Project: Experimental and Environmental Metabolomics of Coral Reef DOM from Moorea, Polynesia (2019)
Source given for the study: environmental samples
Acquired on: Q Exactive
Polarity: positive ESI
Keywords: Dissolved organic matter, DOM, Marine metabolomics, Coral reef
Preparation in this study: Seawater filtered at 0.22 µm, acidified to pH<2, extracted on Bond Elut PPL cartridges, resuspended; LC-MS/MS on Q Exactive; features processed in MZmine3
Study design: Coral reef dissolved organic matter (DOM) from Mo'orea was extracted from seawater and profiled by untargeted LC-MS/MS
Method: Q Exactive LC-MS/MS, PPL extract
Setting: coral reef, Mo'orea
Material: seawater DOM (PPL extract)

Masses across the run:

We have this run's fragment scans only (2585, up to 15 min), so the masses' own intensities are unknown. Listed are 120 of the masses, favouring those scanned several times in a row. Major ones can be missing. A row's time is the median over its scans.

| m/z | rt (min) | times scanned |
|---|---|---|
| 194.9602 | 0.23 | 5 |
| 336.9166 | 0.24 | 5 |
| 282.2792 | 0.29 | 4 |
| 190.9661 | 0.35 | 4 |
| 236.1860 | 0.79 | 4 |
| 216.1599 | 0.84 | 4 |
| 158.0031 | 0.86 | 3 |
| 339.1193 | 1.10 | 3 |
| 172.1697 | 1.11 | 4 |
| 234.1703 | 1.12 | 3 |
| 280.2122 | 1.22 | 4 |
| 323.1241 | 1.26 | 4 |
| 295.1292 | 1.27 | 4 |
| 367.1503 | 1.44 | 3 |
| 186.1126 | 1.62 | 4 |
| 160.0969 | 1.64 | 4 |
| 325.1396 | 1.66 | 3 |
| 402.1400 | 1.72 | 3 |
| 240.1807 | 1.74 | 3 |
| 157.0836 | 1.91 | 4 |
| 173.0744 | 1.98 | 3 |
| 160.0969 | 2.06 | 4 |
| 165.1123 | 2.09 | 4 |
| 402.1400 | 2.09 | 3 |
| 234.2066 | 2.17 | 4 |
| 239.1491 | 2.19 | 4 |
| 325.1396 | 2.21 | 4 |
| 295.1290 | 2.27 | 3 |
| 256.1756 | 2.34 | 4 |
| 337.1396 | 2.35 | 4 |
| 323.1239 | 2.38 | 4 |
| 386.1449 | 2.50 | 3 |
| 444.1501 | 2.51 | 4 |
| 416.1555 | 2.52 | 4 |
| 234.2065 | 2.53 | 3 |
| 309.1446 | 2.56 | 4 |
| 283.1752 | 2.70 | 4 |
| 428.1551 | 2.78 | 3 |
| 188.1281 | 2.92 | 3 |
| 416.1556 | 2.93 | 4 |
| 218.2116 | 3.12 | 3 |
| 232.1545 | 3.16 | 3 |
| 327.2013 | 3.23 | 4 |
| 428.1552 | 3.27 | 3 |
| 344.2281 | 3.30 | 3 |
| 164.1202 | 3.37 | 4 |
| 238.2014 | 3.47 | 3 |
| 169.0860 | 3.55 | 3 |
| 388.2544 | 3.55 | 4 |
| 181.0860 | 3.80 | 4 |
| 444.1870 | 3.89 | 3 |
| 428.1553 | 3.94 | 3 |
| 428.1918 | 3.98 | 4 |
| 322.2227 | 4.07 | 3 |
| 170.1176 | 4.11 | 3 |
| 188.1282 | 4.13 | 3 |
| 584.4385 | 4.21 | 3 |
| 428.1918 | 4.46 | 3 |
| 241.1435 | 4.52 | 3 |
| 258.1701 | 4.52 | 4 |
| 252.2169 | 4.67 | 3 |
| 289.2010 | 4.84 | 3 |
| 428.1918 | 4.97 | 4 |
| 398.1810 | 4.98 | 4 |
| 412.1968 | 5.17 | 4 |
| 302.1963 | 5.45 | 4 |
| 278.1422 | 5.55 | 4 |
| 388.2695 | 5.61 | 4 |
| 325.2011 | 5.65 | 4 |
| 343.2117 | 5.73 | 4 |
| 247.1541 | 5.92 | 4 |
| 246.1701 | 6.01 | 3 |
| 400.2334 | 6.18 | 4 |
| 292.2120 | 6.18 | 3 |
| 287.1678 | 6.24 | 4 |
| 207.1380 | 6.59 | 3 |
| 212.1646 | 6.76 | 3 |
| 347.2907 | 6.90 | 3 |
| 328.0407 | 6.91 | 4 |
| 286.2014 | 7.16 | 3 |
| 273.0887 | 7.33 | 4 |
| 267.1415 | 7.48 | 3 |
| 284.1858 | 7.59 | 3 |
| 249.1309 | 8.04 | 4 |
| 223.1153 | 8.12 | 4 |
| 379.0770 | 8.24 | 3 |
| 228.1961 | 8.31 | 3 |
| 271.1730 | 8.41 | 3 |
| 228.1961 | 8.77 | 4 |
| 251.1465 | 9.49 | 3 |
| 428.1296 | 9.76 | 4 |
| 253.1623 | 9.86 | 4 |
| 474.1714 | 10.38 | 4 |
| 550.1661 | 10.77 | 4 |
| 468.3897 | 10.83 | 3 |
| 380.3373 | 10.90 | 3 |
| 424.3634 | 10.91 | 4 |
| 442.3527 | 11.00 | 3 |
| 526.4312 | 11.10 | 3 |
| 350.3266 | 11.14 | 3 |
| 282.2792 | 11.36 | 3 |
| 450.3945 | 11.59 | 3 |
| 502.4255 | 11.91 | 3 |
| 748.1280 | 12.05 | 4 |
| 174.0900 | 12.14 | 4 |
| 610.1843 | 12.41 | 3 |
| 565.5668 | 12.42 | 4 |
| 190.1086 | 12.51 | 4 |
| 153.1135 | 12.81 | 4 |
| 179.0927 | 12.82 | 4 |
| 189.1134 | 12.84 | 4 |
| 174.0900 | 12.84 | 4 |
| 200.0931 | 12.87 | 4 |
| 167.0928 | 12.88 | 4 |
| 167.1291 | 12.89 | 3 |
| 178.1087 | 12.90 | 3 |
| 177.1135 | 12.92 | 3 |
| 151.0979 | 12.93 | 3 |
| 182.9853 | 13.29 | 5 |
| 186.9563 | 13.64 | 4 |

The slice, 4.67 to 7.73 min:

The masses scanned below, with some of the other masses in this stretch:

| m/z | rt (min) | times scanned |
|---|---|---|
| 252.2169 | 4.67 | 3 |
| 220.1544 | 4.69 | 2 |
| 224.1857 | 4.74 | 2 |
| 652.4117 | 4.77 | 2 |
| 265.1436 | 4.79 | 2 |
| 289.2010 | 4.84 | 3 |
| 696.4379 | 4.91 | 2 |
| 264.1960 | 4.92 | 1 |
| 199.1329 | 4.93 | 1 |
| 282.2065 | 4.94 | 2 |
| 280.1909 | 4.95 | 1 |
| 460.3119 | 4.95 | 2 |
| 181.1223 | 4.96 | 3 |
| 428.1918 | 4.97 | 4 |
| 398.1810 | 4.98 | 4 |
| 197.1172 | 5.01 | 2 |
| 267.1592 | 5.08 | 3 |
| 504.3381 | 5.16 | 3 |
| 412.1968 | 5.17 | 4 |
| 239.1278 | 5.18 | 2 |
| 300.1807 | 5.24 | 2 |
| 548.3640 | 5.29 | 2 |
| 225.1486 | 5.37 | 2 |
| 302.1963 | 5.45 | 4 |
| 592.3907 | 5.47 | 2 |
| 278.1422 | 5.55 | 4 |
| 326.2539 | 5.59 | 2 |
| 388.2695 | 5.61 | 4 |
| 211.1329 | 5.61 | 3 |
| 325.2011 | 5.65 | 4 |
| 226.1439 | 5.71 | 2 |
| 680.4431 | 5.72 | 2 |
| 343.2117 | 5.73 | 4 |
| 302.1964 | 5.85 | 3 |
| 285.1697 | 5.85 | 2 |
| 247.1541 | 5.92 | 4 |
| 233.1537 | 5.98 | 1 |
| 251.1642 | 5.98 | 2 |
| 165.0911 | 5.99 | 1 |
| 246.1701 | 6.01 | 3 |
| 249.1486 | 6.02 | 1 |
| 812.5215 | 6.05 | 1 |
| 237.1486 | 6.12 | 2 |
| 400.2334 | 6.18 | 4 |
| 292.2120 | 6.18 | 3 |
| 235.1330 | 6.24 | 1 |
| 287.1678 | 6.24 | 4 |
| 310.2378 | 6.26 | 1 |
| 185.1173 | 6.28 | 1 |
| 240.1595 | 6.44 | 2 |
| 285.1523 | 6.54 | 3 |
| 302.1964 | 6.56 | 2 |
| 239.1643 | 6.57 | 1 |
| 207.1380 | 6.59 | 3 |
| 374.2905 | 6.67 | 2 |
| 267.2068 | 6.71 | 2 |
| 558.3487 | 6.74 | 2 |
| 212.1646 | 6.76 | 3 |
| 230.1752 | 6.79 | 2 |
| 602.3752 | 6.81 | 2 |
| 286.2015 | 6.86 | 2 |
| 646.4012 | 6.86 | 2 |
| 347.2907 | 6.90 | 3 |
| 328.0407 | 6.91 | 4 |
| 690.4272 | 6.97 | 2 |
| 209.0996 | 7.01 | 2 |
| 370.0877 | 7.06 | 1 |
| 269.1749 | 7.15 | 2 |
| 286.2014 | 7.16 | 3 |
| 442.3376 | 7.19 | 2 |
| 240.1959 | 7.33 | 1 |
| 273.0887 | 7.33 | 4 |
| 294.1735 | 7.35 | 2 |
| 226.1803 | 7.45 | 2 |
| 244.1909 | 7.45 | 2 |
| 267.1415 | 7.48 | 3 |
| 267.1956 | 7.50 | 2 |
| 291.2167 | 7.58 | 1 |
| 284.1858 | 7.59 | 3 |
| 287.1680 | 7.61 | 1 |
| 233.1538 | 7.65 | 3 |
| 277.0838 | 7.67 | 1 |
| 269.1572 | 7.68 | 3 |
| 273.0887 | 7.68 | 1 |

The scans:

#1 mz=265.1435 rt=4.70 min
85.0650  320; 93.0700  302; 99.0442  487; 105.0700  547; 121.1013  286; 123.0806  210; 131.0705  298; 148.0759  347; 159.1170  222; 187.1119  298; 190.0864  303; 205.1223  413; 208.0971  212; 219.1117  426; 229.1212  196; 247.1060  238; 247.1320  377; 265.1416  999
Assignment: Mass differences fit H2O to 247.1320, C2H4O2 to 205.1223. Low-mass fragments fit 159.1170 C12H15+, 131.0705 C6H11O3+, 123.0806 C8H11O+, 105.0700 C8H9+, 99.0442 C5H7O2+, 93.0700 C7H9+, 85.0650 C5H9O+. No confident formula. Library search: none.

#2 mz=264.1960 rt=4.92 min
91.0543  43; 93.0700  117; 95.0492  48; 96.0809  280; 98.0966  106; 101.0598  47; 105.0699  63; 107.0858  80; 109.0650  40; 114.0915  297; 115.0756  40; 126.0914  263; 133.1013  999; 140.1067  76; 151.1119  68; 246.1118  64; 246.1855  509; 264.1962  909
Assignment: Composition C16H26NO2+; not identified further. Confidence 1.00.
Peak assignments:
91.0543: C7H7+
93.0700: C7H9+
95.0492: C6H7O+
96.0809: C6H10N+
98.0966: C6H12N+
101.0598: C5H9O2+
105.0699: C8H9+
107.0858: C8H11+
109.0650: C7H9O+
114.0915: C6H12NO+
115.0756: C6H11O2+
126.0914: C7H12NO+
133.1013: C10H13+
140.1067: C8H14NO+
151.1119: C10H15O+
246.1855: C16H24NO+ (H2O lost)
264.1962: C16H26NO2+ precursor

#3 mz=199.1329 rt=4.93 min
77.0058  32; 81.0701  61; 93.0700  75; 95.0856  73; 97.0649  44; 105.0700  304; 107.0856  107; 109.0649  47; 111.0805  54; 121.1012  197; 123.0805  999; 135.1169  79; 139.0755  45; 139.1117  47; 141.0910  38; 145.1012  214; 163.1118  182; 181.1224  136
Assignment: Likely formula C11H18O3 ([M+H]+, ion C11H19O3+). Confidence 0.97.
Peak assignments:
81.0701: C6H9+
93.0700: C7H9+
95.0856: C7H11+
97.0649: C6H9O+
105.0700: C8H9+
107.0856: C8H11+ (C3H8O3 lost)
109.0649: C7H9O+ (C4H10O2 lost)
111.0805: C7H11O+ (C4H8O2 lost)
123.0805: C8H11O+ (C3H8O2 lost)
135.1169: C10H15+ (CH2O2 + H2O lost)
139.0755: C8H11O2+ (C3H8O lost)
139.1117: C9H15O+ (C2H4O2 lost)
145.1012: C11H13+ (3 H2O lost)
163.1118: C11H15O+ (2 H2O lost)
181.1224: C11H17O2+ (H2O lost)

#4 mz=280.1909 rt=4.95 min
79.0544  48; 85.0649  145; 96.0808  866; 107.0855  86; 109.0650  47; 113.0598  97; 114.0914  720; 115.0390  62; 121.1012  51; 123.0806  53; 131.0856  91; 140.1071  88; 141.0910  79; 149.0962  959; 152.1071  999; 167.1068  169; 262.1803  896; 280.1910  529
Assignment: Composition C16H26NO3+; not identified further. Confidence 0.99.
Peak assignments:
79.0544: C6H7+
85.0649: C5H9O+
96.0808: C6H10N+
107.0855: C8H11+
109.0650: C7H9O+
113.0598: C6H9O2+
114.0914: C6H12NO+
115.0390: C5H7O3+
123.0806: C8H11O+
131.0856: C10H11+
140.1071: C8H14NO+
141.0910: C8H13O2+
149.0962: C10H13O+
152.1071: C9H14NO+
167.1068: C10H15O2+
262.1803: C16H24NO2+ (H2O lost)
280.1910: C16H26NO3+ precursor

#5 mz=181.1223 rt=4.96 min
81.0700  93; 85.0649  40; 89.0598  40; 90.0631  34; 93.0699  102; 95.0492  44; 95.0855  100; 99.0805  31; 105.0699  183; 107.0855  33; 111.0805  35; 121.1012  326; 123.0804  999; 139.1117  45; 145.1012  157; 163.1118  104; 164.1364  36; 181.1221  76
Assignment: Appears at about the same time as scan 3, and the two masses fit one molecule, C11H18O3, as [M+H]+ there and [M+H-H2O]+ here. That would make the ion C11H17O2+.
Peak assignments:
81.0700: C6H9+
93.0699: C7H9+ (C4H8O2 lost)
95.0492: C6H7O+ (C5H10O lost)
95.0855: C7H11+ (C4H6O2 lost)
105.0699: C8H9+ (C3H8O2 lost)
123.0804: C8H11O+ (C3H6O lost)
139.1117: C9H15O+ (C2H2O lost)
145.1012: C11H13+ (2 H2O lost)
163.1118: C11H15O+ (H2O lost)
181.1221: C11H17O2+ precursor

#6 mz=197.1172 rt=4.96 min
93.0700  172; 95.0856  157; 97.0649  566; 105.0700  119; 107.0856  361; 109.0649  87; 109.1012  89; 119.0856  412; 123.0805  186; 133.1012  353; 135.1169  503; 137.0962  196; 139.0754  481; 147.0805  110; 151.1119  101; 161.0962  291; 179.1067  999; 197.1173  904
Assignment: Tentative: Loliolide (C11H16O3, [M+H]+), CC1(C)CC(O)CC2(C)OC(=O)C=C12, or a close isomer. Belongs to Organoheterocyclic compounds / Benzofurans.
Peak assignments:
93.0700: C7H9+
95.0856: C7H11+
105.0700: C8H9+ (C3H8O3 lost)
107.0856: C8H11+ (C3H6O3 lost)
109.0649: C7H9O+ (C4H8O2 lost)
109.1012: C8H13+ (C3H4O3 lost)
119.0856: C9H11+ (C2H6O3 lost)
123.0805: C8H11O+ (C3H6O2 lost)
133.1012: C10H13+ (CH2O2 + H2O lost)
135.1169: C10H15+ (CH2O3 lost)
137.0962: C9H13O+ (C2H4O2 lost)
151.1119: C10H15O+ (CH2O2 lost)
161.0962: C11H13O+ (2 H2O lost)
179.1067: C11H15O2+ (H2O lost)
197.1173: C11H17O3+ precursor

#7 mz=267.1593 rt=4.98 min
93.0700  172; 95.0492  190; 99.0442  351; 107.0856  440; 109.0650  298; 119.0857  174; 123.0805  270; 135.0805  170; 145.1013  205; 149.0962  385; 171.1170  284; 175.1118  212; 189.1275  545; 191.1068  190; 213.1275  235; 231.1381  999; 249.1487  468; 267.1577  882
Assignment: Level 3: C15H22O4 | [M+H]+ | Verrucarol or isomer | CC1=CC2OC3CC(O)C(C)(C2(CO)CC1)C31CO1. (Prenol lipids).
Peak assignments:
93.0700: C7H9+
95.0492: C6H7O+
107.0856: C8H11+
109.0650: C7H9O+
119.0857: C9H11+
123.0805: C8H11O+
135.0805: C9H11O+
145.1013: C11H13+
171.1170: C13H15+
175.1118: C12H15O+ (C3H8O3 lost)
189.1275: C13H17O+ (C2H6O3 lost)
213.1275: C15H17O+ (3 H2O lost)
231.1381: C15H19O2+ (2 H2O lost)
249.1487: C15H21O3+ (H2O lost)
267.1577: C15H23O4+ precursor

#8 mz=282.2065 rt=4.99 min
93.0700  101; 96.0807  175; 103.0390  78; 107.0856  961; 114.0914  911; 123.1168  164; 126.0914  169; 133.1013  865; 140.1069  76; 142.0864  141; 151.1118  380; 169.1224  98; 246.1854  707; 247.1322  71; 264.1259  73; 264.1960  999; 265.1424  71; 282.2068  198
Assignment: Composition C16H28NO3+; not identified further. Confidence 1.00.
Peak assignments:
93.0700: C7H9+
96.0807: C6H10N+
103.0390: C4H7O3+
107.0856: C8H11+
114.0914: C6H12NO+
123.1168: C9H15+
126.0914: C7H12NO+
133.1013: C10H13+
140.1069: C8H14NO+
142.0864: C7H12NO2+
151.1118: C10H15O+
169.1224: C10H17O2+
246.1854: C16H24NO+ (2 H2O lost)
264.1960: C16H26NO2+ (H2O lost)
282.2068: C16H28NO3+ precursor

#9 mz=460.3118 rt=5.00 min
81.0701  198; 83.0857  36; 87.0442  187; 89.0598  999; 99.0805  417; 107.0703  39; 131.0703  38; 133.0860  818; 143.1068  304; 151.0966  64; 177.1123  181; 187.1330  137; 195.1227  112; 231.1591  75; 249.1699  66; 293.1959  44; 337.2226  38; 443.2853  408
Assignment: Likely formula C20H42O10 ([M+NH4]+, ion C20H46NO10+). Confidence 1.00. Likely class: Organooxygen compounds.
Peak assignments:
81.0701: C6H9+
87.0442: C4H7O2+
89.0598: C4H9O2+
99.0805: C6H11O+
133.0860: C6H13O3+
143.1068: C8H15O2+
151.0966: C6H15O4+
177.1123: C8H17O4+
187.1330: C10H19O3+
195.1227: C8H19O5+
231.1591: C12H23O4+
249.1699: C12H25O5+
443.2853: C20H43O10+ (NH3 lost)

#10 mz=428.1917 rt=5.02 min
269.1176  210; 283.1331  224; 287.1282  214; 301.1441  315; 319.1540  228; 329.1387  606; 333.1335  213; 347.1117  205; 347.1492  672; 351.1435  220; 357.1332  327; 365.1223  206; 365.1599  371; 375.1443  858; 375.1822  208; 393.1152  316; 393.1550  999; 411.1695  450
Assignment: Likely formula C20H26O9 ([M+NH4]+, ion C20H30NO9+). Confidence 0.97.
Peak assignments:
269.1176: C17H17O3+
283.1331: C18H19O3+
287.1282: C17H19O4+
301.1441: C18H21O4+
319.1540: C18H23O5+
329.1387: C19H21O5+
333.1335: C18H21O6+
347.1492: C19H23O6+
351.1435: C18H23O7+ (C2H7NO2 lost)
357.1332: C20H21O6+
365.1223: C18H21O8+
365.1599: C19H25O7+ (CH5NO2 lost)
375.1443: C20H23O7+ (2 H2O + NH3 lost)
393.1550: C20H25O8+ (H2O + NH3 lost)

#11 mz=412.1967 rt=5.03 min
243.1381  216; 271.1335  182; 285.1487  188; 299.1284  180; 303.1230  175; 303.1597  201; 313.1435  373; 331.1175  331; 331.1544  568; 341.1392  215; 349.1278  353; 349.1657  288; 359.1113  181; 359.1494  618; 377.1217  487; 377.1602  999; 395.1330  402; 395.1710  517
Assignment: Likely formula C20H26O8 ([M+NH4]+, ion C20H30NO8+). Confidence 0.95.
Peak assignments:
243.1381: C16H19O2+
271.1335: C17H19O3+
285.1487: C18H21O3+
299.1284: C18H19O4+
303.1230: C17H19O5+
303.1597: C18H23O4+
313.1435: C19H21O4+
331.1175: C18H19O6+
331.1544: C19H23O5+
341.1392: C20H21O5+
349.1278: C18H21O7+
349.1657: C19H25O6+ (CH5NO2 lost)
359.1494: C20H23O6+ (2 H2O + NH3 lost)
377.1602: C20H25O7+ (H2O + NH3 lost)
395.1710: C20H27O8+ (NH3 lost)

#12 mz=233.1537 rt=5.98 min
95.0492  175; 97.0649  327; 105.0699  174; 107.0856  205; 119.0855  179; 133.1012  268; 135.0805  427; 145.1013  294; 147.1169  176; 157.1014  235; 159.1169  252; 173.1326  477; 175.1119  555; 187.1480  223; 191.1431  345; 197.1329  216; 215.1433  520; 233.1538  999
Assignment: Composition C15H21O2+; not identified further. Confidence 1.00.
Peak assignments:
95.0492: C6H7O+
97.0649: C6H9O+
105.0699: C8H9+
107.0856: C8H11+
119.0855: C9H11+
133.1012: C10H13+
135.0805: C9H11O+ (C6H10O lost)
145.1013: C11H13+ (C4H8O2 lost)
147.1169: C11H15+ (C4H6O2 lost)
157.1014: C12H13+ (C3H8O2 lost)
159.1169: C12H15+ (C3H6O2 lost)
173.1326: C13H17+ (C2H4O2 lost)
175.1119: C12H15O+ (C3H6O lost)
187.1480: C14H19+ (CH2O2 lost)
191.1431: C13H19O+ (C2H2O lost)
197.1329: C15H17+ (2 H2O lost)
215.1433: C15H19O+ (H2O lost)
233.1538: C15H21O2+ precursor

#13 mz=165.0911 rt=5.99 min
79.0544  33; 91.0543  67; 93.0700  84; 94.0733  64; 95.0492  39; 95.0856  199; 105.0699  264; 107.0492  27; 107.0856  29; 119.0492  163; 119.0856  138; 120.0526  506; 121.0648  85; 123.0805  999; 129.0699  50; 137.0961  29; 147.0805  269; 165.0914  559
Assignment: Composition C10H13O2+; not identified further. Confidence 1.00.
Peak assignments:
91.0543: C7H7+ (C3H6O2 lost)
93.0700: C7H9+ (C3H4O2 lost)
95.0856: C7H11+ (C3H2O2 lost)
105.0699: C8H9+ (C2H4O2 lost)
119.0492: C8H7O+ (C2H6O lost)
119.0856: C9H11+ (CH2O2 lost)
121.0648: C8H9O+ (C2H4O lost)
123.0805: C8H11O+ (C2H2O lost)
129.0699: C10H9+ (2 H2O lost)
147.0805: C10H11O+ (H2O lost)
165.0914: C10H13O2+ precursor

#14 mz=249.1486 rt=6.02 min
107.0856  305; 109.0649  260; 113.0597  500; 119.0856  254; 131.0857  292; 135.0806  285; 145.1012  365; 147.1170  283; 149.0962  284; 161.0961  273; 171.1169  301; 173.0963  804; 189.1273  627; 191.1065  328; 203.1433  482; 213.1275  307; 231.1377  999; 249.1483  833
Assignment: Composition C15H21O3+; not identified further. Confidence 1.00.
Peak assignments:
107.0856: C8H11+
109.0649: C7H9O+
113.0597: C6H9O2+
119.0856: C9H11+
131.0857: C10H11+
135.0806: C9H11O+
145.1012: C11H13+
147.1170: C11H15+
149.0962: C10H13O+
161.0961: C11H13O+ (C4H8O2 lost)
171.1169: C13H15+ (C2H6O3 lost)
173.0963: C12H13O+ (C3H8O2 lost)
189.1273: C13H17O+ (C2H4O2 lost)
191.1065: C12H15O2+ (C3H6O lost)
203.1433: C14H19O+ (CH2O2 lost)
213.1275: C15H17O+ (2 H2O lost)
231.1377: C15H19O2+ (H2O lost)
249.1483: C15H21O3+ precursor

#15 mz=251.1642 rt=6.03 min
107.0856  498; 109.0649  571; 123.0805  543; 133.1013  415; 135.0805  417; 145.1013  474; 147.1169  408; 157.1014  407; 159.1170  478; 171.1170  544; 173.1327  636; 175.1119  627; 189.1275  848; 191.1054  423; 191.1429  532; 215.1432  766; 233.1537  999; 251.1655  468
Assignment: Likely formula C15H22O3 ([M+H]+, ion C15H23O3+). Confidence 0.93.
Peak assignments:
107.0856: C8H11+
109.0649: C7H9O+
123.0805: C8H11O+
133.1013: C10H13+
135.0805: C9H11O+
145.1013: C11H13+
147.1169: C11H15+
157.1014: C12H13+
159.1170: C12H15+ (C3H8O3 lost)
171.1170: C13H15+
173.1327: C13H17+ (C2H6O3 lost)
175.1119: C12H15O+ (C3H8O2 lost)
189.1275: C13H17O+ (C2H6O2 lost)
191.1429: C13H19O+ (C2H4O2 lost)
215.1432: C15H19O+ (2 H2O lost)
233.1537: C15H21O2+ (H2O lost)
251.1655: C15H23O3+ precursor

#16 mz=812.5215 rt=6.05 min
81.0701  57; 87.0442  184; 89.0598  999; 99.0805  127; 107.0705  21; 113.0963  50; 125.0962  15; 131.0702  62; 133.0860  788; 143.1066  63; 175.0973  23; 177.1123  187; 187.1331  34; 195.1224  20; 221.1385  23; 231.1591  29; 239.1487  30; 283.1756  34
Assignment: Likely formula C36H74O18 ([M+NH4]+, ion C36H78NO18+). Confidence 0.91. Likely class: Organooxygen compounds.
Peak assignments:
81.0701: C6H9+
87.0442: C4H7O2+
89.0598: C4H9O2+
99.0805: C6H11O+
113.0963: C7H13O+
131.0702: C6H11O3+
133.0860: C6H13O3+
143.1066: C8H15O2+
177.1123: C8H17O4+

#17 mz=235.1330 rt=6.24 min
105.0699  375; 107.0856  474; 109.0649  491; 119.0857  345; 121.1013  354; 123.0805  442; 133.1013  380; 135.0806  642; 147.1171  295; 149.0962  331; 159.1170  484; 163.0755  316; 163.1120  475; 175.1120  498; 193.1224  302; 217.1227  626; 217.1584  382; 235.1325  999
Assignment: Composition C14H19O3+; not identified further. Confidence 1.00.
Peak assignments:
105.0699: C8H9+
107.0856: C8H11+
109.0649: C7H9O+
119.0857: C9H11+
123.0805: C8H11O+
133.1013: C10H13+
135.0806: C9H11O+
147.1171: C11H15+ (C3H4O3 lost)
149.0962: C10H13O+ (C4H6O2 lost)
159.1170: C12H15+ (C2H4O3 lost)
163.0755: C10H11O2+ (C4H8O lost)
163.1120: C11H15O+ (C3H4O2 lost)
175.1120: C12H15O+ (C2H4O2 lost)
193.1224: C12H17O2+ (C2H2O lost)
217.1227: C14H17O2+ (H2O lost)
235.1325: C14H19O3+ precursor

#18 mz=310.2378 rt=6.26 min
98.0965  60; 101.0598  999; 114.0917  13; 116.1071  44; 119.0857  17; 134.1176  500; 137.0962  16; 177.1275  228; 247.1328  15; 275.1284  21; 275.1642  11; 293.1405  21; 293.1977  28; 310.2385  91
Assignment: Likely formula C18H31NO3 ([M+H]+, ion C18H32NO3+). Confidence 0.75.
Ranked candidates for C18H31NO3 [M+H]+:
CCC(C)(C)c1ccc(O)c(CN(CC(C)O)CC(C)O)c1: 0.13
other: 0.87
Peak assignments:
98.0965: C6H12N+
101.0598: C5H9O2+
116.1071: C6H14NO+
134.1176: C6H16NO2+
177.1275: C12H17O+
310.2385: C18H32NO3+ precursor

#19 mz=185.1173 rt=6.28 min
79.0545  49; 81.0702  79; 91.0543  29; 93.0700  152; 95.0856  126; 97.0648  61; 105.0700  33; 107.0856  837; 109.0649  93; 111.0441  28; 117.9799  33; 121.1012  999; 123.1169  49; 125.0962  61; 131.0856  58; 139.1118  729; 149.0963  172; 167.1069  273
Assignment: Composition C10H17O3+; not identified further. Confidence 1.00.
Peak assignments:
79.0545: C6H7+
81.0702: C6H9+
93.0700: C7H9+ (C3H8O3 lost)
95.0856: C7H11+ (C3H6O3 lost)
97.0648: C6H9O+ (C4H8O2 lost)
107.0856: C8H11+ (C2H6O3 lost)
109.0649: C7H9O+ (C3H8O2 lost)
123.1169: C9H15+ (CH2O3 lost)
125.0962: C8H13O+ (C2H4O2 lost)
131.0856: C10H11+ (3 H2O lost)
139.1118: C9H15O+ (CH2O2 lost)
149.0963: C10H13O+ (2 H2O lost)
167.1069: C10H15O2+ (H2O lost)

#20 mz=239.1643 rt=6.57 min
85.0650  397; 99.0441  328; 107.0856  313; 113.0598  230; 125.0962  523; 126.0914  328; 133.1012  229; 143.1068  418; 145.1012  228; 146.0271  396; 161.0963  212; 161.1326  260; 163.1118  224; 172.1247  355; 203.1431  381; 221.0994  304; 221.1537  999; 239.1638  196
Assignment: Composition C14H23O3+; not identified further. Confidence 1.00.
Peak assignments:
85.0650: C5H9O+
99.0441: C5H7O2+
107.0856: C8H11+
113.0598: C6H9O2+
125.0962: C8H13O+
133.1012: C10H13+
143.1068: C8H15O2+ (C6H8O lost)
145.1012: C11H13+
161.0963: C11H13O+
161.1326: C12H17+ (C2H6O3 lost)
163.1118: C11H15O+ (C3H8O2 lost)
172.1247: C13H16+•
203.1431: C14H19O+ (2 H2O lost)
221.1537: C14H21O2+ (H2O lost)
239.1638: C14H23O3+ precursor

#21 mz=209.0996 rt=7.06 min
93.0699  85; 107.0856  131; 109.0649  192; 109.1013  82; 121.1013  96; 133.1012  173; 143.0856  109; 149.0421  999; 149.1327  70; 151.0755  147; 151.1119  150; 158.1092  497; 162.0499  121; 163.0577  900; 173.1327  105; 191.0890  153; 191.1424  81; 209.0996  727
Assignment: Likely formula C12H16OS ([M+H]+, ion C12H17OS+). Confidence 0.70.
Peak assignments:
93.0699: C7H9+
107.0856: C8H11+
109.0649: C7H9O+
109.1013: C8H13+ (C4H4OS lost)
133.1012: C10H13+ (C2H4OS lost)
143.0856: C11H11+
149.0421: C9H9S+ (C3H8O lost)
149.1327: C11H17+ (COS lost)
151.1119: C10H15O+ (C2H2S lost)
158.1092: C12H14+•
162.0499: C10H10S+•
163.0577: C10H11S+ (C2H6O lost)
191.0890: C12H15S+ (H2O lost)
209.0996: C12H17OS+ precursor

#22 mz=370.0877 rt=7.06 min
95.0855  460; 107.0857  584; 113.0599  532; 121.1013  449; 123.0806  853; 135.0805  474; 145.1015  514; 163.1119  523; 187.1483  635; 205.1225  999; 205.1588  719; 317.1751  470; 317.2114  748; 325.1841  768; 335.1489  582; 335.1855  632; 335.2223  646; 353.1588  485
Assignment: Low-mass fragments fit 163.1119 C11H15O+, 145.1015 C11H13+, 135.0805 C9H11O+, 123.0806 C8H11O+, 113.0599 C6H9O2+, 107.0857 C8H11+, 95.0855 C7H11+. No confident formula. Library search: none.

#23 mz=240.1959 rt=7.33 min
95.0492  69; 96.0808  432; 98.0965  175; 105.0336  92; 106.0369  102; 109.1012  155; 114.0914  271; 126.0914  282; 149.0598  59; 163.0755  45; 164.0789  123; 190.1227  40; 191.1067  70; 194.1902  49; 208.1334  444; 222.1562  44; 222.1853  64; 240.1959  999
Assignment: Composition C14H26NO2+; not identified further. Confidence 0.99.
Peak assignments:
95.0492: C6H7O+
96.0808: C6H10N+
98.0965: C6H12N+
105.0336: C7H5O+
109.1012: C8H13+
114.0914: C6H12NO+
126.0914: C7H12NO+
194.1902: C13H24N+ (CH2O2 lost)
222.1853: C14H24NO+ (H2O lost)
240.1959: C14H26NO2+ precursor

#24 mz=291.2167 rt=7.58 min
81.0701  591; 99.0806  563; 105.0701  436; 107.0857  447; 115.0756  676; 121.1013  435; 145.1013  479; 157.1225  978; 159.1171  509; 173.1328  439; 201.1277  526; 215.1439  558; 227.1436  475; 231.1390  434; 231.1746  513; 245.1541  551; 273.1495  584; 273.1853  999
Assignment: Ion formula probably C15H31O5+. This scan alone may not settle the call. Confidence 0.74.
Peak assignments:
81.0701: C6H9+
99.0806: C6H11O+
105.0701: C8H9+
107.0857: C8H11+
115.0756: C6H11O2+
145.1013: C11H13+
157.1225: C9H17O2+
159.1171: C12H15+
173.1328: C13H17+

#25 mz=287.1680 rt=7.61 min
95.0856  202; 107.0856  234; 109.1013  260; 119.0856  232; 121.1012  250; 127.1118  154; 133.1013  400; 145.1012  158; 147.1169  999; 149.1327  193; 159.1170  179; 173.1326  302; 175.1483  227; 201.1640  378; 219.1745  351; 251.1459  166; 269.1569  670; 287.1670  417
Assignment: Likely formula C15H26O3S ([M+H]+, ion C15H27O3S+). This scan alone may not settle the call. Confidence 0.82.
Peak assignments:
95.0856: C7H11+
107.0856: C8H11+
109.1013: C8H13+
119.0856: C9H11+
127.1118: C8H15O+
133.1013: C10H13+
145.1012: C11H13+
147.1169: C11H15+
149.1327: C11H17+
159.1170: C12H15+
173.1326: C13H17+
175.1483: C13H19+
201.1640: C15H21+
219.1745: C15H23O+
251.1459: C15H23OS+ (2 H2O lost)
269.1569: C15H25O2S+ (H2O lost)
287.1670: C15H27O3S+ precursor

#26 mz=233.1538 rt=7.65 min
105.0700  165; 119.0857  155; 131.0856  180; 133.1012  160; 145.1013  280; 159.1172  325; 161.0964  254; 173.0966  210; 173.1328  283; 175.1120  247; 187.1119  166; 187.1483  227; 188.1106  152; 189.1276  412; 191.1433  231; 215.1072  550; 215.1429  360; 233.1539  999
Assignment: Composition C15H21O2+; not identified further. Confidence 1.00.
Peak assignments:
105.0700: C8H9+
119.0857: C9H11+
131.0856: C10H11+
133.1012: C10H13+
145.1013: C11H13+ (C4H8O2 lost)
159.1172: C12H15+ (C3H6O2 lost)
161.0964: C11H13O+ (C4H8O lost)
173.0966: C12H13O+ (C3H8O lost)
173.1328: C13H17+ (C2H4O2 lost)
175.1120: C12H15O+ (C3H6O lost)
187.1119: C13H15O+ (C2H6O lost)
187.1483: C14H19+ (CH2O2 lost)
189.1276: C13H17O+ (C2H4O lost)
191.1433: C13H19O+ (C2H2O lost)
215.1429: C15H19O+ (H2O lost)
233.1539: C15H21O2+ precursor

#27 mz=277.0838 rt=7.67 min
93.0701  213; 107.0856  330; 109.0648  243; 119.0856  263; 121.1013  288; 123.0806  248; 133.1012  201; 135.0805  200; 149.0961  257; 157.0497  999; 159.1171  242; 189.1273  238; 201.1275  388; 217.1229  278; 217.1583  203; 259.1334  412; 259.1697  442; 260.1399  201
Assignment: Low-mass fragments fit 157.0497 C7H9O4+, 149.0961 C10H13O+, 135.0805 C9H11O+, 133.1012 C10H13+, 123.0806 C8H11O+, 119.0856 C9H11+, 109.0648 C7H9O+, 107.0856 C8H11+, 93.0701 C7H9+. No confident formula. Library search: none.

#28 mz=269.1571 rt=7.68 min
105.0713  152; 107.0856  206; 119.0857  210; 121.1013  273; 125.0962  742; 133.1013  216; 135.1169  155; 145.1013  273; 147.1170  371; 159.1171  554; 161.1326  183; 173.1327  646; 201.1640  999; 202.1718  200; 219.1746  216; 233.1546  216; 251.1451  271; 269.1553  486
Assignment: Likely formula C15H24O2S ([M+H]+, ion C15H25O2S+). Confidence 0.72.
Peak assignments:
107.0856: C8H11+
119.0857: C9H11+
125.0962: C8H13O+
133.1013: C10H13+
135.1169: C10H15+
145.1013: C11H13+
147.1170: C11H15+
159.1171: C12H15+
161.1326: C12H17+
173.1327: C13H17+
201.1640: C15H21+
202.1718: C15H22+•
219.1746: C15H23O+ (H2OS lost)
233.1546: C15H21O2+
269.1553: C15H25O2S+ precursor

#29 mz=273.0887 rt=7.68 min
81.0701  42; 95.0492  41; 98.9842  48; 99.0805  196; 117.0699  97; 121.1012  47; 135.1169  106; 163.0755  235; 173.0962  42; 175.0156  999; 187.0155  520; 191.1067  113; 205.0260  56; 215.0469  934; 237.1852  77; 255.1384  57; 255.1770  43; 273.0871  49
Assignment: Ion formula probably C12H18O5P+. This scan alone may not settle the call. Confidence 0.76.
Peak assignments:
81.0701: C6H9+
95.0492: C6H7O+
98.9842: H4O4P+
99.0805: C6H11O+
117.0699: C9H9+
135.1169: C10H15+
163.0755: C10H11O2+
173.0962: C12H13O+
175.0156: C6H8O4P+ (C6H10O lost)
187.0155: C7H8O4P+ (C5H10O lost)
191.1067: C12H15O2+ (H3O3P lost)
205.0260: C7H10O5P+ (C5H8 lost)
215.0469: C9H12O4P+ (C3H6O lost)
273.0871: C12H18O5P+ precursor

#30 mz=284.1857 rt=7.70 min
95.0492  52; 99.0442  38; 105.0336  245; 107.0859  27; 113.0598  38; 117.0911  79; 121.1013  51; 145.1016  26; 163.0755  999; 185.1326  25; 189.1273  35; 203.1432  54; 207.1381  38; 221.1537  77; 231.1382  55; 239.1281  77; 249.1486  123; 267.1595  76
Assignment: Likely formula C15H22O4 ([M+NH4]+, ion C15H26NO4+). Much of the strong signal is not assigned to this ion.

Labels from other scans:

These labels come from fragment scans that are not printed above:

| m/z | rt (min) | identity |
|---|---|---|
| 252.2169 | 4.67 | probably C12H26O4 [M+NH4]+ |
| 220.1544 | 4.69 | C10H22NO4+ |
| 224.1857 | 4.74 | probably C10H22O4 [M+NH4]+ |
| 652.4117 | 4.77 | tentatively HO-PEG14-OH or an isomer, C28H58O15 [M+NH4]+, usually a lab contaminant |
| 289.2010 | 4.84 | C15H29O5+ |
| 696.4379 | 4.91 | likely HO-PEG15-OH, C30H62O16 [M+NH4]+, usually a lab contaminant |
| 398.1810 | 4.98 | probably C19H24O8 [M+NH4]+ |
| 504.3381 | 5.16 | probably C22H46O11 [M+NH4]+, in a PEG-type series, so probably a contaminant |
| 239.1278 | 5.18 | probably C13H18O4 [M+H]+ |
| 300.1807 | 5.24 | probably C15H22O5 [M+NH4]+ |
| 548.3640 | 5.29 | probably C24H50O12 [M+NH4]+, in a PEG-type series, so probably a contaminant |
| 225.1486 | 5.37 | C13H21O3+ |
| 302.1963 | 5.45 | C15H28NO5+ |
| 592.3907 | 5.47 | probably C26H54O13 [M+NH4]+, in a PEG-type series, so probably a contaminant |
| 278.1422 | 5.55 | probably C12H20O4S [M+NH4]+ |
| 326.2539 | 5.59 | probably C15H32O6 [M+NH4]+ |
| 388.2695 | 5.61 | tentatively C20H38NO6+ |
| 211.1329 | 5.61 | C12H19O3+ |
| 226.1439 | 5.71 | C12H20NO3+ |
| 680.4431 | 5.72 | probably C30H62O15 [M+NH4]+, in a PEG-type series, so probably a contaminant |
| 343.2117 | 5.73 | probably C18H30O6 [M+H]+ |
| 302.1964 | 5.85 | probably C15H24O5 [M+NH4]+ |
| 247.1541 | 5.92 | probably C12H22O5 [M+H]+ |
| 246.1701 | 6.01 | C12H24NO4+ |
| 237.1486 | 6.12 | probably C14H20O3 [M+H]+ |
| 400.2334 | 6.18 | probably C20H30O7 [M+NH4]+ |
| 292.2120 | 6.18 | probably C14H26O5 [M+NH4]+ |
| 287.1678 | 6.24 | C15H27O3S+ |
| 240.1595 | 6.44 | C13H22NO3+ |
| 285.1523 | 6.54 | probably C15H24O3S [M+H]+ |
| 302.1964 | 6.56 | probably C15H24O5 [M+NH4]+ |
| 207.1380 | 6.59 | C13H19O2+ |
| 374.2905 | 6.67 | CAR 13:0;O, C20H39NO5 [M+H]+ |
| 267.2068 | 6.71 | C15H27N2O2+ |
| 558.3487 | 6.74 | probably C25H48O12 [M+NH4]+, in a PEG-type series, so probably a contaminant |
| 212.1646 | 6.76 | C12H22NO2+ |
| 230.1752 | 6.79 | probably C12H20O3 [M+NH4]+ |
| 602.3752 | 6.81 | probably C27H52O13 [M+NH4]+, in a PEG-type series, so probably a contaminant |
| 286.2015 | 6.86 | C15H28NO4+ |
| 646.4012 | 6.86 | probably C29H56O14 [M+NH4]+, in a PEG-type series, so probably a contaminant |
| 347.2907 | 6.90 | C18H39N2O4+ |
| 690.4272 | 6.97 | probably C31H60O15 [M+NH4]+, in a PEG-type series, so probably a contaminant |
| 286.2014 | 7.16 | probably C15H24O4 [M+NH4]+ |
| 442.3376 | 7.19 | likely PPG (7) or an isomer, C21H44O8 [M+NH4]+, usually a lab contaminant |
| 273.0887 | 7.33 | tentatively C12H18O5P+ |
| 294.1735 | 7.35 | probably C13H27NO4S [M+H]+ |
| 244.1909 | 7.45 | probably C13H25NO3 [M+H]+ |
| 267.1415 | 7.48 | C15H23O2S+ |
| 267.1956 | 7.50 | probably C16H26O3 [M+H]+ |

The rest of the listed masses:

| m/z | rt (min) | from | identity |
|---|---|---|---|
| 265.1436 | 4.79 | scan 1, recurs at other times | unlabelled (perhaps background, or a peak's tail) |
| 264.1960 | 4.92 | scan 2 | C16H26NO2+ |
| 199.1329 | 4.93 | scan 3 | probably C11H18O3 [M+H]+ |
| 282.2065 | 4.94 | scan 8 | C16H28NO3+ |
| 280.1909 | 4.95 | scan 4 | C16H26NO3+ |
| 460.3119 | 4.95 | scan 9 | probably C20H42O10 [M+NH4]+, in a PEG-type series, so probably a contaminant |
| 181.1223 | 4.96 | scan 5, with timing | probably [M+H-H2O]+ of the molecule that gives 199.1329 (C11H18O3) |
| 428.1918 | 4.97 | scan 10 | probably C20H26O9 [M+NH4]+ |
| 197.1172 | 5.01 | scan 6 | tentatively Loliolide or an isomer, C11H16O3 [M+H]+ |
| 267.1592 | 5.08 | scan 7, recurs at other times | tentatively Verrucarol or an isomer, C15H22O4 [M+H]+ (perhaps background, or a peak's tail) |
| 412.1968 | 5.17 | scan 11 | probably C20H26O8 [M+NH4]+ |
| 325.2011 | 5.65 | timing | probably [M+H-H2O]+ of the molecule that gives 343.2117 (C18H30O6) |
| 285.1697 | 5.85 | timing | probably [M+H]+ of the molecule that gives 302.1964 (C15H24O5) |
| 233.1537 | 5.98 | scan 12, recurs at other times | C15H21O2+ (perhaps background, or a peak's tail) |
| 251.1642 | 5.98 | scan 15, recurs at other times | probably C15H22O3 [M+H]+ (perhaps background, or a peak's tail) |
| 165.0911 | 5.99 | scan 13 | C10H13O2+ |
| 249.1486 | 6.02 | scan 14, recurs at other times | C15H21O3+ (perhaps background, or a peak's tail) |
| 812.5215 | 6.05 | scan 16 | probably C36H74O18 [M+NH4]+, in a PEG-type series, so probably a contaminant |
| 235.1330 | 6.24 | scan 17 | C14H19O3+ |
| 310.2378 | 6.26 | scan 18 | probably C18H31NO3 [M+H]+ |
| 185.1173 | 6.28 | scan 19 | C10H17O3+ |
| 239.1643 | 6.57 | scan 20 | C14H23O3+ |
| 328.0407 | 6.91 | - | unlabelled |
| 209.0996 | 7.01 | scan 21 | probably C12H16OS [M+H]+ |
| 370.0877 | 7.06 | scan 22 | unlabelled |
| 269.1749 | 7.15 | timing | probably [M+H]+ of the molecule that gives 286.2014 (C15H24O4) |
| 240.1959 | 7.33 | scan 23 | C14H26NO2+ |
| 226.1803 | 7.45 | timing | probably [M+H-H2O]+ of the molecule that gives 244.1909 (C13H25NO3) |
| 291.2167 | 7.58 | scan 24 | tentatively C15H31O5+ |
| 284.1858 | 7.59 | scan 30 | probably C15H22O4 [M+NH4]+ (the spectrum may be mixed) |
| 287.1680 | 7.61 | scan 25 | probably C15H26O3S [M+H]+ |
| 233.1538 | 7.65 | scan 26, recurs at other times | C15H21O2+ (perhaps background, or a peak's tail) |
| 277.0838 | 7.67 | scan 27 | unlabelled |
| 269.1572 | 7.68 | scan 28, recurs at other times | probably C15H24O2S [M+H]+ (perhaps background, or a peak's tail) |
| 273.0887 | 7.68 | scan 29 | tentatively C12H18O5P+ |

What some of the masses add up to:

- At 4.93 min, 2 masses probably come from one molecule, C11H18O3: 199.1329 [M+H]+ and 181.1223 [M+H-H2O]+.
- At 5.73 min, 2 masses probably come from one molecule, C18H30O6: 343.2117 [M+H]+ and 325.2011 [M+H-H2O]+.
- At 5.85 min, 2 masses probably come from one molecule, C15H24O5: 302.1964 [M+NH4]+ and 285.1697 [M+H]+.
- At 7.16 min, 2 masses probably come from one molecule, C15H24O4: 286.2014 [M+NH4]+ and 269.1749 [M+H]+.
- At 7.45 min, 2 masses probably come from one molecule, C13H25NO3: 244.1909 [M+H]+ and 226.1803 [M+H-H2O]+.